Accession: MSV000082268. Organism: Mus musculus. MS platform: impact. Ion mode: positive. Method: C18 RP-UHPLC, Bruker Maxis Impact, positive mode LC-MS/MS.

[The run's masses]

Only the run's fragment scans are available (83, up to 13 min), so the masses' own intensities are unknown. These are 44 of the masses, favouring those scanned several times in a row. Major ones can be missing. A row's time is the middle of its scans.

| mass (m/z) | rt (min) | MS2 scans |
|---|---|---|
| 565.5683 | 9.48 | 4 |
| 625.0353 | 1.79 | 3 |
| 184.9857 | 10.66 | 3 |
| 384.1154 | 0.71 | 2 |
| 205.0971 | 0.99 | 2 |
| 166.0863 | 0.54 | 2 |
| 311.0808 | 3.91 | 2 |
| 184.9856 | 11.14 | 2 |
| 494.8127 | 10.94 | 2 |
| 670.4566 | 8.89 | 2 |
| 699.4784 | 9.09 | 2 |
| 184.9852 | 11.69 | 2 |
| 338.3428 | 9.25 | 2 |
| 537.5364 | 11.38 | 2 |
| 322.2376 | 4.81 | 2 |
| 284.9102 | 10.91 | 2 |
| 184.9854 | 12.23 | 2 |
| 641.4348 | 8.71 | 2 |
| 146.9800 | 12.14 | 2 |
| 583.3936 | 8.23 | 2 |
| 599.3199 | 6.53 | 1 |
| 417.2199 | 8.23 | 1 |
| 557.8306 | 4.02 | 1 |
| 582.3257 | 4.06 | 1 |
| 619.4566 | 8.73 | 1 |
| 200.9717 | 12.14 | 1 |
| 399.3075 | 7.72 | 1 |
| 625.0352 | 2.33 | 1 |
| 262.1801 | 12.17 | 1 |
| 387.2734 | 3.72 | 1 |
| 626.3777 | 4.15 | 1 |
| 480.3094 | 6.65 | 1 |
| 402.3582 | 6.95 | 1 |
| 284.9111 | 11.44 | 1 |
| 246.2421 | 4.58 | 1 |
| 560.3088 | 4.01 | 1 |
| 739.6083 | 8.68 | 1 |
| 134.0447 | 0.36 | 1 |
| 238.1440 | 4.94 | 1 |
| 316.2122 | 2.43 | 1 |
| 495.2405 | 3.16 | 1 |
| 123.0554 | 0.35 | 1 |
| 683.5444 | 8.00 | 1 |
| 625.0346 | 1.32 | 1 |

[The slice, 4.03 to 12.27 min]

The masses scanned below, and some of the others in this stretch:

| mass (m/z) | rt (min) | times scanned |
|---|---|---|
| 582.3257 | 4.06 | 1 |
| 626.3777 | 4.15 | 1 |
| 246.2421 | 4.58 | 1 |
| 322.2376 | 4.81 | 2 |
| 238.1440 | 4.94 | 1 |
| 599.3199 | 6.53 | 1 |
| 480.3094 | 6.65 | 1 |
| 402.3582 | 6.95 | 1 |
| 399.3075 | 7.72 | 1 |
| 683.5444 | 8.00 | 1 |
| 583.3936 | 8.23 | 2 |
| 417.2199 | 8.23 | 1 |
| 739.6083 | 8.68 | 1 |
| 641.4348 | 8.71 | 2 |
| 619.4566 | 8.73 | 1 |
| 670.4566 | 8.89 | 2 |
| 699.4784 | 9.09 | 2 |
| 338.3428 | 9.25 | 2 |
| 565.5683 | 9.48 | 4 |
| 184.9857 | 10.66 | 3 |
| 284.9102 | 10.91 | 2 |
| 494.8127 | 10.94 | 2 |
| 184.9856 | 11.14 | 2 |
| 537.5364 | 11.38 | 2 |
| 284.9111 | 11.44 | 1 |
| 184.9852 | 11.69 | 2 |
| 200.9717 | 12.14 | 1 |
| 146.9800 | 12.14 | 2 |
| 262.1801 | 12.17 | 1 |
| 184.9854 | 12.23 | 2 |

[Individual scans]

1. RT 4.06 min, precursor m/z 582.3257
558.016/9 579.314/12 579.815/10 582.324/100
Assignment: Best ion formula, uncertain: C31H44N5O6+. This scan alone may not settle the call.

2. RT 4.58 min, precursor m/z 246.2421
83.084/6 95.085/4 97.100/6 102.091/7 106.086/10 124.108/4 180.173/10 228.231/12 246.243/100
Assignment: Best ion formula, uncertain: C14H32NO2+. This scan alone may not settle the call.
Possible structures for C14H28O2 [M+NH4]+ (probability): 20% Myristic acid, CCCCCCCCCCCCCC(=O)O; 80% not listed
Peak assignments: 246.243: precursor; 228.231: C14H30NO+ loss of H2O; 180.173: C12H22N+; 106.086: C4H12NO2+; 102.091: C5H12NO+; 97.100: C7H13+; 95.085: C7H11+; 83.084: C6H11+

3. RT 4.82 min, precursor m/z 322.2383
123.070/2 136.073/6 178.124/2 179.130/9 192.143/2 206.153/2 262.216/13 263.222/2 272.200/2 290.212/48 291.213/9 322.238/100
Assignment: [M+H]+ of C19H31NO3; a weak lead is methyl 12-(5-hydroxy-6-methyl-2-pyridinyl)dodecanoate, COC(=O)CCCCCCCCCCCc1ccc(O)c(C)n1 or something close to it.
Possible structures for C19H31NO3 [M+H]+ (probability): 27% methyl 12-(5-hydroxy-6-methyl-2-pyridinyl)dodecanoate, COC(=O)CCCCCCCCCCCc1ccc(O)c(C)n1; 73% not listed
Peak assignments: 322.238: precursor; 290.212: C18H28NO2+ loss of CH4O; 262.216: C17H28NO+ loss of C2H4O2; 206.153: C13H20NO+; 179.130: C11H17NO+•

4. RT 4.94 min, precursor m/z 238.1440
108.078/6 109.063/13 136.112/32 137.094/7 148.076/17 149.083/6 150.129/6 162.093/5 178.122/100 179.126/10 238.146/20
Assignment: C13H20NO3+; most likely C13H19NO3 as [M+H]+. No structure assigned.
Peak assignments: 238.146: precursor; 178.122: C11H16NO+ loss of C2H4O2; 148.076: C9H10NO+ loss of C4H10O2; 136.112: C9H14N+

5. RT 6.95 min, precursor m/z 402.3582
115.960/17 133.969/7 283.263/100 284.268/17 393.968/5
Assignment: Best ion formula, uncertain: C23H48NO4+.
Possible structures (probability): 24% 2-hexadecanoyloxyethyl-bis(2-hydroxyethyl)-methylazanium, CCCCCCCCCCCCCCCC(=O)OCC[N+](C)(CCO)CCO as [M]+; 5% 2-[2-[2-(methylamino)ethoxy]ethoxy]ethyl hexadecanoate, CCCCCCCCCCCCCCCC(=O)OCCOCCOCCNC as [M+H]+; 71% not listed
Peak assignments: 283.263: C18H35O2+

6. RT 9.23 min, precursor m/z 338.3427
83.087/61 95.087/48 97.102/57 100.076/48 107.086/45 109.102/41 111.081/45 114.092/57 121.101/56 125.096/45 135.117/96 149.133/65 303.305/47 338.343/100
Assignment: A weak lead: FA 22:1 amide, C22H43NO, [M+H]+.
Peak assignments: 338.343: precursor; 303.305: C22H39+ loss of H2O + NH3; 149.133: C11H17+; 135.117: C10H15+; 125.096: C8H13O+; 121.101: C9H13+; 114.092: C6H12NO+; 111.081: C7H11O+; 109.102: C8H13+; 107.086: C8H11+; 100.076: C5H10NO+; 97.102: C7H13+; 83.087: C6H11+

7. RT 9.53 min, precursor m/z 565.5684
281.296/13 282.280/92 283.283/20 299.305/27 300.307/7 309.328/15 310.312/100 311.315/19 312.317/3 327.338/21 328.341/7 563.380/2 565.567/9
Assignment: Likely N-[2-(hexadecanoylamino)ethyl]octadecanamide, CCCCCCCCCCCCCCCCCC(=O)NCCNC(=O)CCCCCCCCCCCCCCC or a close isomer (C36H72N2O2, [M+H]+).
Peak assignments: 565.567: precursor; 327.338: C20H43N2O+; 310.312: C20H40NO+; 309.328: C20H41N2+; 299.305: C18H39N2O+; 282.280: C18H36NO+; 281.296: C18H37N2+

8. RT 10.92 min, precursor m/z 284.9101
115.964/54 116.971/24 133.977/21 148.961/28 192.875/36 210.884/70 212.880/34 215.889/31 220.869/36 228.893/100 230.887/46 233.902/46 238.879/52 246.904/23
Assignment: Likely inorganic or metal-containing ion.

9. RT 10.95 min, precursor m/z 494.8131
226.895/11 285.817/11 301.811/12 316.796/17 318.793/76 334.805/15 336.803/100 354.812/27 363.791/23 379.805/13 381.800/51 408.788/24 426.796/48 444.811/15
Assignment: Likely inorganic or metal-containing ion.

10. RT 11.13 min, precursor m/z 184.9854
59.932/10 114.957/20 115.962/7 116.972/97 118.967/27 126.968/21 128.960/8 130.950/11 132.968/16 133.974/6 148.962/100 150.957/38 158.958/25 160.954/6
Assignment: Likely inorganic or metal-containing ion.

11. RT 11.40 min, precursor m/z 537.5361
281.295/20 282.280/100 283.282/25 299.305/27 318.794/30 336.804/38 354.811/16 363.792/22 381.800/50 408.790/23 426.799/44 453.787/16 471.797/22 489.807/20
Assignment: [M+H]+ of C34H68N2O2; a weak lead is N-[2-(hexadecanoylamino)ethyl]hexadecanamide, CCCCCCCCCCCCCCCC(=O)NCCNC(=O)CCCCCCCCCCCCCCC or something close to it. Some main peaks are unassigned, so the spectrum may be mixed.

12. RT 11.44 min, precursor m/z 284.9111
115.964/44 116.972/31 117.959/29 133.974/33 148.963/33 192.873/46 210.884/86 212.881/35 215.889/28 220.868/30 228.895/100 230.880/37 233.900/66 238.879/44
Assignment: Likely inorganic or metal-containing ion.

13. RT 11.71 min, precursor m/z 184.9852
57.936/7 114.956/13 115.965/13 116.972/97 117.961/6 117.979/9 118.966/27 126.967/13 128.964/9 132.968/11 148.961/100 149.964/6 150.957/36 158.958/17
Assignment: Likely inorganic or metal-containing ion.

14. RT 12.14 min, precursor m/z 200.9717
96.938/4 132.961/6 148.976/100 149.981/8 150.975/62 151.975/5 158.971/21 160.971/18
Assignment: Likely inorganic or metal-containing ion.

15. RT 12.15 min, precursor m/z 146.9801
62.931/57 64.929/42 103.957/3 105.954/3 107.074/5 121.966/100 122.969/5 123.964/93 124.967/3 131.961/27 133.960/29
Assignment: Likely inorganic or metal-containing ion.

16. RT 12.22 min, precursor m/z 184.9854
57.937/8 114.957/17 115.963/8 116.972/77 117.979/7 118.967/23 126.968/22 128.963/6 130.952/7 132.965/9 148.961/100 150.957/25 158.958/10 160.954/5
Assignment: Likely inorganic or metal-containing ion.

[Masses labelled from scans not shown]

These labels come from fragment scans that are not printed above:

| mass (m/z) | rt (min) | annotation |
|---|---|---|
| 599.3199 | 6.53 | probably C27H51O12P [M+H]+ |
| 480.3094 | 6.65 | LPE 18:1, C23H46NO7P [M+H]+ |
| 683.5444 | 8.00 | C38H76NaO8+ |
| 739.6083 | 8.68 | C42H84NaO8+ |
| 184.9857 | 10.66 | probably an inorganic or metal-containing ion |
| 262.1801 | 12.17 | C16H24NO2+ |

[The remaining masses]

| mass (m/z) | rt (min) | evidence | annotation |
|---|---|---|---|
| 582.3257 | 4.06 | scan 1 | tentatively C31H44N5O6+ |
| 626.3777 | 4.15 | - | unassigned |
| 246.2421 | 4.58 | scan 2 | tentatively C14H32NO2+ |
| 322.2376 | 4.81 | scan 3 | tentatively methyl 12-(5-hydroxy-6-methyl-2-pyridinyl)dodecanoate or an isomer, C19H31NO3 [M+H]+ |
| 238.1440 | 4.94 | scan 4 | probably C13H19NO3 [M+H]+ |
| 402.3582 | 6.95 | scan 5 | tentatively C23H48NO4+ |
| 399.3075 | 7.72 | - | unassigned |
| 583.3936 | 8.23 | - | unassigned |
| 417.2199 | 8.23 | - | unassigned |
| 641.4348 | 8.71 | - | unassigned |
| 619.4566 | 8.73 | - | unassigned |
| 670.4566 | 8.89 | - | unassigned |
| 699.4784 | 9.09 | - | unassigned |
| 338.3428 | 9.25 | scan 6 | tentatively FA 22:1 amide, C22H43NO [M+H]+, usually a lab contaminant |
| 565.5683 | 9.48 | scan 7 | likely N-[2-(hexadecanoylamino)ethyl]octadecanamide or an isomer, C36H72N2O2 [M+H]+, usually a lab contaminant |
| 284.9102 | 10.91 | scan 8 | probably an inorganic or metal-containing ion |
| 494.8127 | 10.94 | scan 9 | probably an inorganic or metal-containing ion |
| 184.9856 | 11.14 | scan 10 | probably an inorganic or metal-containing ion |
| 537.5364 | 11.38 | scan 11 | tentatively N-[2-(hexadecanoylamino)ethyl]hexadecanamide or an isomer, C34H68N2O2 [M+H]+ (the spectrum may be mixed), usually a lab contaminant |
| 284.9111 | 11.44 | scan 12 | probably an inorganic or metal-containing ion |
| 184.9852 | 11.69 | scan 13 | probably an inorganic or metal-containing ion |
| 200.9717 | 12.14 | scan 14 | probably an inorganic or metal-containing ion |
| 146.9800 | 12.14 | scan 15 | probably an inorganic or metal-containing ion |
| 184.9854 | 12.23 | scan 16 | probably an inorganic or metal-containing ion |